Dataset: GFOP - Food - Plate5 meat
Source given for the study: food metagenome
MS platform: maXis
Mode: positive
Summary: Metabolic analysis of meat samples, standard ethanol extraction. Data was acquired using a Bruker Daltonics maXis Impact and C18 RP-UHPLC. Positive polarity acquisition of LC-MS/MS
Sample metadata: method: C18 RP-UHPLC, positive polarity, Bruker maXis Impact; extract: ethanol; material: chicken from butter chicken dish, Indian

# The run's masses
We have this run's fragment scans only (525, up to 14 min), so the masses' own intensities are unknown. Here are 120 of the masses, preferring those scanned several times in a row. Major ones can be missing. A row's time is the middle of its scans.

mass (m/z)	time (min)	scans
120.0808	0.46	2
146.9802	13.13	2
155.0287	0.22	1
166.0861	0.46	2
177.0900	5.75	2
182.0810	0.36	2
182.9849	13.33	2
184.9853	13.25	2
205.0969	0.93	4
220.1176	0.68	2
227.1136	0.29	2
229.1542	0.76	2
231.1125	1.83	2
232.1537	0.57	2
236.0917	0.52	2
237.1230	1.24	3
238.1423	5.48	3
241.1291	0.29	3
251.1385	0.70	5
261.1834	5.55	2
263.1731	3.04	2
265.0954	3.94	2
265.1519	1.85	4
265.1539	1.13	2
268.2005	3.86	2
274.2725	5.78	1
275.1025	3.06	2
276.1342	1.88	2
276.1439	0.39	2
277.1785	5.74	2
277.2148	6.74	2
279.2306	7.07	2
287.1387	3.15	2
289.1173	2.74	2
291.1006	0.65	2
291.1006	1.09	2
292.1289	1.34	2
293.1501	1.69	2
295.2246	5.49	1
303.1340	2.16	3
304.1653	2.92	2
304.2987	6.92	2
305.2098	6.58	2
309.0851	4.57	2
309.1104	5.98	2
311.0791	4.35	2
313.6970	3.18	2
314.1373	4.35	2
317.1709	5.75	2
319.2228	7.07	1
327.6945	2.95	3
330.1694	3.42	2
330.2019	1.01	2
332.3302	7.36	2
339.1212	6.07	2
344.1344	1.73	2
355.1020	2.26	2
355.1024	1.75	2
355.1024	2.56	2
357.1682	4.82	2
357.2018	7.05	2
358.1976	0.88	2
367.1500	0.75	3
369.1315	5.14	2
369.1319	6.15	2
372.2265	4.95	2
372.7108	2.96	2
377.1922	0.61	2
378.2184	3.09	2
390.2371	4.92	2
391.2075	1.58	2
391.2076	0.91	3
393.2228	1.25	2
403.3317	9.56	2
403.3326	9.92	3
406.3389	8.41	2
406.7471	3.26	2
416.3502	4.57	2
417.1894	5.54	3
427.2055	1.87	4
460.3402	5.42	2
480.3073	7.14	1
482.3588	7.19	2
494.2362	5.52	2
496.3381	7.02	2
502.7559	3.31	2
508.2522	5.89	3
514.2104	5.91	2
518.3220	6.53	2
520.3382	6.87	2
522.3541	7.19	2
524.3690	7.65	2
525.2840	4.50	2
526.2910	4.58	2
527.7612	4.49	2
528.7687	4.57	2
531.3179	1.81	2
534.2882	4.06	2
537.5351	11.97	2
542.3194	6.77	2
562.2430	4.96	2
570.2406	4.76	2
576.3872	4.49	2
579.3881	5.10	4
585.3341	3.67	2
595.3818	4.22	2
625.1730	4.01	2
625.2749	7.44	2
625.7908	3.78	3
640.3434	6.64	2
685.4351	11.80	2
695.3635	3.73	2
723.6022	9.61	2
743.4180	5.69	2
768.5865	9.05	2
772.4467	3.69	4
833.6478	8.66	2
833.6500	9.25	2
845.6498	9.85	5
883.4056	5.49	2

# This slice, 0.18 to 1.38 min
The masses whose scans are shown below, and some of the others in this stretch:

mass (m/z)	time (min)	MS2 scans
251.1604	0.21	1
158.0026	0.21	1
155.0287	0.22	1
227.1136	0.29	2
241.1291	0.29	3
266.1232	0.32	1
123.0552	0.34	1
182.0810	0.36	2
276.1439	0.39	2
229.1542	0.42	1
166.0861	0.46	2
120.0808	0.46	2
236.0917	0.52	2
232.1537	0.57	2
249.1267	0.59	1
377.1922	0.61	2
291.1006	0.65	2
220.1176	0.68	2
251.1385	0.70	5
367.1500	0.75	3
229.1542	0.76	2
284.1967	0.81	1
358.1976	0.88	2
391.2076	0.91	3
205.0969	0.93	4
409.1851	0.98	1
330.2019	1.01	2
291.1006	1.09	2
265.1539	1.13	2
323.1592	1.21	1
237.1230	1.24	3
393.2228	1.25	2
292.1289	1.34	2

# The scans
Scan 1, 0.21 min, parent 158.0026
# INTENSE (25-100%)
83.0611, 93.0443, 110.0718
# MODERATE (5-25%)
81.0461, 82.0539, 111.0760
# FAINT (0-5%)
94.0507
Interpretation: Unknown.

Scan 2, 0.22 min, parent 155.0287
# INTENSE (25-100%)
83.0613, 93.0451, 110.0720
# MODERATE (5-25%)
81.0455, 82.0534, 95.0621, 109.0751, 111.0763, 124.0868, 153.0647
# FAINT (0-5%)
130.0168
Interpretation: Small ions: 83.0613 C4H7N2+, 81.0455 C4H5N2+.

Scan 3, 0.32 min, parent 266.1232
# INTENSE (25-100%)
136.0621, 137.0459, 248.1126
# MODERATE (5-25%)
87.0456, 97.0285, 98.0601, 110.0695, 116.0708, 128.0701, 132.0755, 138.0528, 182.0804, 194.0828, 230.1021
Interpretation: Ion C10H20NO7+, likely [M+H]+ of C10H19NO7; structure open. (p = 0.81).
Possible structures for C10H19NO7 [M+H]+ (probability):
1-[(3-carboxypropyl)amino]-1-deoxy-fructofuranose, O=C(O)CCCNCC1(O)OC(CO)C(O)C1O (0.18)
O=C(O)CCCNCC1(O)OCC(O)C(O)C1O (0.07)
O=CC(NCCCC(=O)O)C(O)C(O)C(O)CO (in silico) (0.04)
O=C(O)CCCNC1C(O)OC(CO)C(O)C1O (0.04)
something else (0.67)
Annotated peaks:
97.0285: C5H5O2+
98.0601: C5H8NO+ (C5H12O6 lost)
116.0708: C5H10NO2+ (C5H10O5 lost)
128.0701: C6H10NO2+ (C4H10O5 lost)
137.0459: C7H7NO2+•
182.0804: C9H12NO3+
230.1021: C10H16NO5+ (2 H2O lost)
248.1126: C10H18NO6+ (H2O lost)

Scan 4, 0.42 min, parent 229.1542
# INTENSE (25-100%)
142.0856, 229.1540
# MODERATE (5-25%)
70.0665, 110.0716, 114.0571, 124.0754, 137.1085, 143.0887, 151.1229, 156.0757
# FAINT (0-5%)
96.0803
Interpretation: Likely Tmap, CC(C(=O)N1CCCC1C(=O)[O-])[N+](C)(C)C (C11H21N2O3, [M]+). (p = 0.75).
Possible structures for C11H20N2O3 [M]+ (probability):
Tmap, CC(C(=O)N1CCCC1C(=O)[O-])[N+](C)(C)C (0.75)
something else (0.25)
Annotated peaks:
96.0803: C6H10N+ (C5H11NO3 lost)
124.0754: C7H10NO+ (C4H11NO2 lost)
142.0856: C7H12NO2+ (C4H9NO lost)
151.1229: C9H15N2+ (C2H6O3 lost)
229.1540: precursor

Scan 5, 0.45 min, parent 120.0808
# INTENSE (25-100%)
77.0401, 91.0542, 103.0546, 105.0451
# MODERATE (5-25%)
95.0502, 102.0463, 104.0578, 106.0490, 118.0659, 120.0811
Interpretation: Ion formula C8H10N+; adduct and structure open. This scan alone may not settle the call.

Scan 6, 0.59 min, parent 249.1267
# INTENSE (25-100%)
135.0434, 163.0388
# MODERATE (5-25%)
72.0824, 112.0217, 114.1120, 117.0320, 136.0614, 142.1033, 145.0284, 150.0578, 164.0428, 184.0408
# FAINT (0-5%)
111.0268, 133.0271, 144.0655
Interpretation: Tentative composition C10H21N2O3S+. This scan alone may not settle the call. Some main peaks are unassigned, so the spectrum may be mixed.

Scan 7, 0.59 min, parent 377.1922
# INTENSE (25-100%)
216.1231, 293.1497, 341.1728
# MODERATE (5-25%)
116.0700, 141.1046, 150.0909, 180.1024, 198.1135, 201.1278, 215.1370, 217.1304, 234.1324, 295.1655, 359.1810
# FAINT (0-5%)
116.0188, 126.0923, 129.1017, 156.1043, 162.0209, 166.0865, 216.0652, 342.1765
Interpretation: Ion C16H29N2O8+, likely [M+H]+ of C16H28N2O8; structure open. (p = 0.89). Class: Carboxylic acids and derivatives.
Possible structures for C16H28N2O8 [M+H]+ (probability):
CC(C)C(NCC(=O)C(O)C(O)C(O)CO)C(=O)N1CCCC1C(=O)O (in silico) (0.12)
something else (0.88)
Annotated peaks:
116.0700: C5H10NO2+
129.1017: C6H13N2O+
150.0909: C9H12NO+
166.0865: C9H12NO2+
180.1024: C10H14NO2+ (C6H15NO6 lost)
198.1135: C10H16NO3+ (C6H13NO5 lost)
201.1278: C14H17O+
215.1370: C10H19N2O3+ (C6H10O5 lost)
216.1231: C10H18NO4+ (C6H11NO4 lost)
234.1324: C10H20NO5+ (C6H9NO3 lost)
293.1497: C15H21N2O4+
295.1655: C15H23N2O4+
359.1810: C16H27N2O7+ (H2O lost)

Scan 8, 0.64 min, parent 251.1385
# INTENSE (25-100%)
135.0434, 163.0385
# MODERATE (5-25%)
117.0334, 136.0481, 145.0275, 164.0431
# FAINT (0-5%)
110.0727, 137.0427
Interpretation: Likely Caffeoyl putrescin, NCCCCNC(=O)C=Cc1ccc(O)c(O)c1 (C13H18N2O3, [M+H]+). (p = 0.87). Class: Cinnamic acids and derivatives.
Possible structures for C13H18N2O3 [M+H]+ (probability):
Caffeoyl putrescin, NCCCCNC(=O)C=Cc1ccc(O)c(O)c1 (0.87)
something else (0.13)
Annotated peaks:
117.0334: C8H5O+ (C5H14N2O2 lost)
135.0434: C8H7O2+ (C5H12N2O lost)
163.0385: C9H7O3+ caffeoyl acylium

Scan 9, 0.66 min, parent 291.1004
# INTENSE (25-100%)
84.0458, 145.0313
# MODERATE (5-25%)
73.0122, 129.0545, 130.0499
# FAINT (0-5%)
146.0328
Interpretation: Likely Glutamyl-S-allylcysteine, C=CCSCC(NC(=O)CCC(N)C(=O)O)C(=O)O (C11H18N2O5S, [M+H]+). (p = 0.83). Class: Carboxylic acids and derivatives.
Possible structures for C11H18N2O5S [M+H]+ (probability):
Glutamyl-S-allylcysteine, C=CCSCC(NC(=O)CCC(N)C(=O)O)C(=O)O (0.83)
something else (0.17)
Annotated peaks:
129.0545: C6H9O3+ (C5H10N2O2S lost)
130.0499: C5H8NO3+ (C6H11NO2S lost)
145.0313: C6H9O2S+ (C5H10N2O3 lost)

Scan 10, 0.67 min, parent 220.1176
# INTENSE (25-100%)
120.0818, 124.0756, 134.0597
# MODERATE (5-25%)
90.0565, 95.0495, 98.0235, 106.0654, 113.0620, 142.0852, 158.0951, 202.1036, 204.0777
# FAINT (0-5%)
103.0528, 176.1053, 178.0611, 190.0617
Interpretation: Likely pantothenic acid, CC(C)(CO)C(O)C(=O)NCCC(=O)O (C9H17NO5, [M+H]+). This scan alone may not settle the call. (p = 0.83).
Possible structures for C9H17NO5 [M+H]+ (probability):
pantothenic acid, CC(C)(CO)C(O)C(=O)NCCC(=O)O (0.83)
something else (0.17)
Annotated peaks:
95.0495: C6H7O+
98.0235: C4H4NO2+
103.0528: C8H7+
106.0654: C7H8N+
124.0756: C7H10NO+
134.0597: C8H8NO+
142.0852: C7H12NO2+ (C2H6O3 lost)

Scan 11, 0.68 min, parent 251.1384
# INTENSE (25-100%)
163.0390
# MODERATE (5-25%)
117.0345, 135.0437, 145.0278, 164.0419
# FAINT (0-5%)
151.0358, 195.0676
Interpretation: Likely Caffeoyl putrescin, NCCCCNC(=O)C=Cc1ccc(O)c(O)c1 (C13H18N2O3, [M+H]+). (p = 0.88). Class: Cinnamic acids and derivatives.
Possible structures for C13H18N2O3 [M+H]+ (probability):
Caffeoyl putrescin, NCCCCNC(=O)C=Cc1ccc(O)c(O)c1 (0.88)
something else (0.12)
Annotated peaks:
135.0437: C8H7O2+ (C5H12N2O lost)
163.0390: C9H7O3+ caffeoyl acylium

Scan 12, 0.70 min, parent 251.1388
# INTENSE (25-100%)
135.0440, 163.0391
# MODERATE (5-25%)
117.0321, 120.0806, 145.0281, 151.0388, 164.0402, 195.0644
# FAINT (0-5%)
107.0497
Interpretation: Likely Caffeoyl putrescin, NCCCCNC(=O)C=Cc1ccc(O)c(O)c1 (C13H18N2O3, [M+H]+). (p = 0.87).
Possible structures for C13H18N2O3 [M+H]+ (probability):
Caffeoyl putrescin, NCCCCNC(=O)C=Cc1ccc(O)c(O)c1 (0.87)
something else (0.13)
Annotated peaks:
107.0497: C7H7O+ (C6H12N2O2 lost)
117.0321: C8H5O+ (C5H14N2O2 lost)
120.0806: C8H10N+ (C5H9NO3 lost)
135.0440: C8H7O2+ (C5H12N2O lost)
151.0388: C8H7O3+ (C5H12N2 lost)
163.0391: C9H7O3+ caffeoyl acylium

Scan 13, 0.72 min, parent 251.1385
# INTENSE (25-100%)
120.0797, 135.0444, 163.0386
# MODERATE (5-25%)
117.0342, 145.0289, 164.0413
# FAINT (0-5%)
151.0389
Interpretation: Likely Caffeoyl putrescin, NCCCCNC(=O)C=Cc1ccc(O)c(O)c1 (C13H18N2O3, [M+H]+). (p = 0.86). Class: Cinnamic acids and derivatives.
Possible structures for C13H18N2O3 [M+H]+ (probability):
Caffeoyl putrescin, NCCCCNC(=O)C=Cc1ccc(O)c(O)c1 (0.86)
something else (0.14)
Annotated peaks:
117.0342: C8H5O+ (C5H14N2O2 lost)
120.0797: C8H10N+ (C5H9NO3 lost)
135.0444: C8H7O2+ (C5H12N2O lost)
151.0389: C8H7O3+ (C5H12N2 lost)
163.0386: C9H7O3+ caffeoyl acylium

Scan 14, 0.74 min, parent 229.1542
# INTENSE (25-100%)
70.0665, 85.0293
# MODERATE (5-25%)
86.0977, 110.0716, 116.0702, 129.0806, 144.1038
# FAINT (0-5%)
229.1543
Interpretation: Ion C11H21N2O3+, likely [M+H]+ of C11H20N2O3; structure open. (p = 0.74). Class: Carboxylic acids and derivatives. This scan alone may not settle the call.
Possible structures for C11H20N2O3 [M+H]+ (probability):
Leucylproline, CC(C)CC(N)C(=O)N1CCCC1C(=O)O (0.17)
H-Ile-Pro-OH, CCC(C)C(N)C(=O)N1CCCC1C(=O)O (0.07)
something else (0.76)
Annotated peaks:
85.0293: C4H5O2+ (C7H16N2O lost)
116.0702: C5H10NO2+ (C6H11NO lost)
229.1543: precursor

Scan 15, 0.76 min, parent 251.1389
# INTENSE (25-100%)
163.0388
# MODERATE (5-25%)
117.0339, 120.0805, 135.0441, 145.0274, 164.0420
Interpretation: Likely Caffeoyl putrescin, NCCCCNC(=O)C=Cc1ccc(O)c(O)c1 (C13H18N2O3, [M+H]+). (p = 0.87). Class: Cinnamic acids and derivatives.
Possible structures for C13H18N2O3 [M+H]+ (probability):
Caffeoyl putrescin, NCCCCNC(=O)C=Cc1ccc(O)c(O)c1 (0.87)
something else (0.13)
Annotated peaks:
117.0339: C8H5O+ (C5H14N2O2 lost)
120.0805: C8H10N+ (C5H9NO3 lost)
135.0441: C8H7O2+ (C5H12N2O lost)
163.0388: C9H7O3+ caffeoyl acylium

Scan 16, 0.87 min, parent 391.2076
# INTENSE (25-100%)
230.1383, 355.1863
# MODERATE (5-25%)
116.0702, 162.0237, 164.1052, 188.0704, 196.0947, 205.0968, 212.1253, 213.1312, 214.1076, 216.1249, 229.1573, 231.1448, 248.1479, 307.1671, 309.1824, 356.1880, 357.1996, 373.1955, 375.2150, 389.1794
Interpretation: Ion C17H31N2O8+, likely [M+H]+ of C17H30N2O8; structure open. (p = 0.90). Class: Carboxylic acids and derivatives.
Possible structures for C17H30N2O8 [M+H]+ (probability):
CC(C)CC(NCC(=O)C(O)C(O)C(O)CO)C(=O)N1CCCC1C(=O)O (in silico) (0.17)
CCC(C)C(NCC(=O)C(O)C(O)C(O)CO)C(=O)N1CCCC1C(=O)O (in silico) (0.03)
something else (0.80)
Annotated peaks:
116.0702: C5H10NO2+
188.0704: C11H10NO2+
205.0968: C11H13N2O2+
214.1076: C10H16NO4+ (C7H15NO4 lost)
229.1573: C16H21O+
230.1383: C11H20NO4+ (C6H11NO4 lost)
248.1479: C11H22NO5+ (C6H9NO3 lost)
309.1824: C16H25N2O4+
355.1863: C17H27N2O6+ (2 H2O lost)
373.1955: C17H29N2O7+ (H2O lost)

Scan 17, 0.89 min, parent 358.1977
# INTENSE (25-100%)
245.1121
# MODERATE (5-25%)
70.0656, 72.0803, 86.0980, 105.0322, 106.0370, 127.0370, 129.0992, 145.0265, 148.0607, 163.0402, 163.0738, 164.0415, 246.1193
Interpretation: Tentative composition C16H28N3O6+. The call may need more than this one scan. (p = 0.65).
Annotated peaks:
70.0656: C4H8N+
72.0803: C4H10N+
105.0322: C7H5O+
148.0607: C5H10NO4+
245.1121: C10H17N2O5+ (C6H11NO lost)

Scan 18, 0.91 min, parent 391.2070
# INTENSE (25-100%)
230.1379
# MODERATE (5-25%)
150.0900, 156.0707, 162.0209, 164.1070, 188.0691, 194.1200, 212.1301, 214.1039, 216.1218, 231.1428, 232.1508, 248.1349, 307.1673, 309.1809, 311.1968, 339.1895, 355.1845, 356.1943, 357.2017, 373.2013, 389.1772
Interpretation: Ion C17H31N2O8+, likely [M+H]+ of C17H30N2O8; structure open. (p = 0.89). Class: Carboxylic acids and derivatives.
Possible structures for C17H30N2O8 [M+H]+ (probability):
CC(C)CC(NCC(=O)C(O)C(O)C(O)CO)C(=O)N1CCCC1C(=O)O (in silico) (0.17)
CCC(C)C(NCC(=O)C(O)C(O)C(O)CO)C(=O)N1CCCC1C(=O)O (in silico) (0.03)
something else (0.80)
Annotated peaks:
150.0900: C9H12NO+
164.1070: C10H14NO+
188.0691: C11H10NO2+
212.1301: C14H16N2+•
216.1218: C10H18NO4+ (C7H13NO4 lost)
230.1379: C11H20NO4+ (C6H11NO4 lost)
309.1809: C16H25N2O4+
311.1968: C16H27N2O4+ (CH4O4 lost)
355.1845: C17H27N2O6+ (2 H2O lost)

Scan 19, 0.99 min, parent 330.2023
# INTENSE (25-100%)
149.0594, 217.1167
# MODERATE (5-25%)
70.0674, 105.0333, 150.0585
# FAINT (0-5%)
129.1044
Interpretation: Tentative composition C20H28NO3+. The call may need more than this one scan. (p = 0.68).
Annotated peaks:
105.0333: C7H5O+
149.0594: C9H9O2+ (C11H19NO lost)

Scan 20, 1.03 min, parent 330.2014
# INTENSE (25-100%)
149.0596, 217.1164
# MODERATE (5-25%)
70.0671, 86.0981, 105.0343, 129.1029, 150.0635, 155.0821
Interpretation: Tentative composition C15H28N3O5+. The call may need more than this one scan. (p = 0.66).
Possible structures for C15H27N3O5 [M+H]+ (probability):
Ile-Pro-Thr, CCC(C)C(N)C(=O)N1CCCC1C(=O)NC(C(=O)O)C(C)O (0.11)
Leu-Pro-Thr, CC(C)CC(N)C(=O)N1CCCC1C(=O)NC(C(=O)O)C(C)O (0.03)
something else (0.86)
Annotated peaks:
105.0343: C7H5O+
129.1029: C6H13N2O+
149.0596: C9H9O2+
155.0821: C7H11N2O2+ (C8H17NO3 lost)
217.1164: C9H17N2O4+ (C6H11NO lost)

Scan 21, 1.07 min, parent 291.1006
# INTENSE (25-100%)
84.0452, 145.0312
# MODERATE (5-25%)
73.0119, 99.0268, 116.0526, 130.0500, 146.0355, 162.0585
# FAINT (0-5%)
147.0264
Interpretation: Tentatively CC=CSCC(NC(=O)CCC(N)C(=O)O)C(=O)O (C11H18N2O5S, [M+H]+). (p = 0.65).
Possible structures for C11H18N2O5S [M+H]+ (probability):
CC=CSCC(NC(=O)CCC(N)C(=O)O)C(=O)O (0.65)
something else (0.35)
Annotated peaks:
84.0452: C4H6NO+
99.0268: C5H7S+ (C6H12N2O5 lost)
116.0526: C5H10NS+ (C6H9NO5 lost)
130.0500: C5H8NO3+ (C6H11NO2S lost)
145.0312: C6H9O2S+ (C5H10N2O3 lost)
147.0264: C9H7S+
162.0585: C6H12NO2S+ (C5H7NO3 lost)

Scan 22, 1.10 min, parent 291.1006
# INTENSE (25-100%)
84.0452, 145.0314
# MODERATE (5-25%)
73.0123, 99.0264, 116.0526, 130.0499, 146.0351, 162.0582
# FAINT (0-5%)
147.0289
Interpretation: Tentatively CC=CSCC(NC(=O)CCC(N)C(=O)O)C(=O)O (C11H18N2O5S, [M+H]+). (p = 0.65). Class: Carboxylic acids and derivatives.
Possible structures for C11H18N2O5S [M+H]+ (probability):
CC=CSCC(NC(=O)CCC(N)C(=O)O)C(=O)O (0.65)
something else (0.35)
Annotated peaks:
84.0452: C4H6NO+
99.0264: C5H7S+ (C6H12N2O5 lost)
116.0526: C5H10NS+ (C6H9NO5 lost)
130.0499: C5H8NO3+ (C6H11NO2S lost)
145.0314: C6H9O2S+ (C5H10N2O3 lost)
147.0289: C5H7O5+ (C6H12N2S lost)
162.0582: C6H12NO2S+ (C5H7NO3 lost)

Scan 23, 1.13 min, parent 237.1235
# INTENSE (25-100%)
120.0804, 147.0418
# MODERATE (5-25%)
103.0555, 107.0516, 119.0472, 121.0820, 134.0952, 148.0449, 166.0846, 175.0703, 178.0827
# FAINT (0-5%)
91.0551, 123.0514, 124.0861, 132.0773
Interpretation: Ion C12H17N2O3+, likely [M+H]+ of C12H16N2O3; structure open. (p = 0.87). Class: Carboxylic acids and derivatives. This scan alone may not settle the call.
Possible structures for C12H16N2O3 [M+H]+ (probability):
Ala-phe, CC(N)C(=O)NC(Cc1ccccc1)C(=O)O (0.09)
beta-Ala-Phe, NCCC(=O)NC(Cc1ccccc1)C(=O)O (0.09)
something else (0.82)
Annotated peaks:
91.0551: C7H7+ (C5H10N2O3 lost)
120.0804: C8H10N+ (C4H7NO3 lost)
134.0952: C9H12N+ (C3H5NO3 lost)
166.0846: C9H12NO2+ (C3H5NO lost)

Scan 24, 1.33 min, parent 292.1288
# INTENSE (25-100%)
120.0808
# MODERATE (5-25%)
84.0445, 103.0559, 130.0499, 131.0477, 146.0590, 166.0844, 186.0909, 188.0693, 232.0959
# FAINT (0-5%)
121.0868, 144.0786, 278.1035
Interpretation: Tentative formulas, best first: C14H18N3O4+ 0.39. Small ions: 130.0499 C5H8NO3+, 120.0808 C8H10N+, 84.0445 C4H6NO+. Possible markers: 120.0808 (phenylalanine immonium).

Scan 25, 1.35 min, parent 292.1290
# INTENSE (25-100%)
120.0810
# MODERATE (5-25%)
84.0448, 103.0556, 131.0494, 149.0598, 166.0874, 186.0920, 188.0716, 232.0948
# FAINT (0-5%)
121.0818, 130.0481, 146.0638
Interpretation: Small ions: 120.0810 C8H10N+, 84.0448 C4H6NO+. Possible markers: 120.0810 (phenylalanine immonium).

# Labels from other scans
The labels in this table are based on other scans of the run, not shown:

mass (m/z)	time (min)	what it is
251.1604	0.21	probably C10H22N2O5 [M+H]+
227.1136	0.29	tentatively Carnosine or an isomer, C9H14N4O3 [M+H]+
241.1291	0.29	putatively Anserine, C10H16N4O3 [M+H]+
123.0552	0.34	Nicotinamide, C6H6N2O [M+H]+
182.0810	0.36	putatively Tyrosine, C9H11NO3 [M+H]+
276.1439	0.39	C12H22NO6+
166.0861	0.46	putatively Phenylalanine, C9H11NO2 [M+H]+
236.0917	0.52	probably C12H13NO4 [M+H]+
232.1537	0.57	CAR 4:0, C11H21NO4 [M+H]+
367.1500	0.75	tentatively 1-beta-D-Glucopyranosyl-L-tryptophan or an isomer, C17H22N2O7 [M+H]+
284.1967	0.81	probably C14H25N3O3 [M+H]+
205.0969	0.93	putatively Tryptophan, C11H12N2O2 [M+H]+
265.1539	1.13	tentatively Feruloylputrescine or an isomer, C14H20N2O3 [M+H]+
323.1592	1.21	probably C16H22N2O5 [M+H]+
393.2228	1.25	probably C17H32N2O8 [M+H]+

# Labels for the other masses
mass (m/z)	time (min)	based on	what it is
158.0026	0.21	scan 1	unlabelled
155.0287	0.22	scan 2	unlabelled
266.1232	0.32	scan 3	probably C10H19NO7 [M+H]+
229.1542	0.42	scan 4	likely Tmap, C11H21N2O3 [M]+
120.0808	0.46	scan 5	probably C8H10N+
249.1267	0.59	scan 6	tentatively C10H21N2O3S+ (the spectrum may be mixed)
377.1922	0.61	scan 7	probably C16H28N2O8 [M+H]+
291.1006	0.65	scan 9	likely Glutamyl-S-allylcysteine, C11H18N2O5S [M+H]+
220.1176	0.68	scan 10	likely pantothenic acid, C9H17NO5 [M+H]+
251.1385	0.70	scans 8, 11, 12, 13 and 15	likely Caffeoyl putrescin, C13H18N2O3 [M+H]+
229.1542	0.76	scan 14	probably C11H20N2O3 [M+H]+
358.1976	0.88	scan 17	tentatively C16H28N3O6+
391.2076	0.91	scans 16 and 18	probably C17H30N2O8 [M+H]+
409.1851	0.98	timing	probably [2M+H]+ of the molecule that gives 205.0969 (putatively Tryptophan)
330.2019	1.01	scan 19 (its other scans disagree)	tentatively C20H28NO3+
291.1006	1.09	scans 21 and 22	tentatively CC=CSCC(NC(=O)CCC(N)C(=O)O)C(=O)O, C11H18N2O5S [M+H]+
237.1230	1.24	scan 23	probably C12H16N2O3 [M+H]+
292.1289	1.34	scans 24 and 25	unlabelled

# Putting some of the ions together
- At 0.93 min, 2 masses probably come from one molecule, putatively Tryptophan (C11H12N2O2): 205.0969 [M+H]+ and 409.1851 [2M+H]+.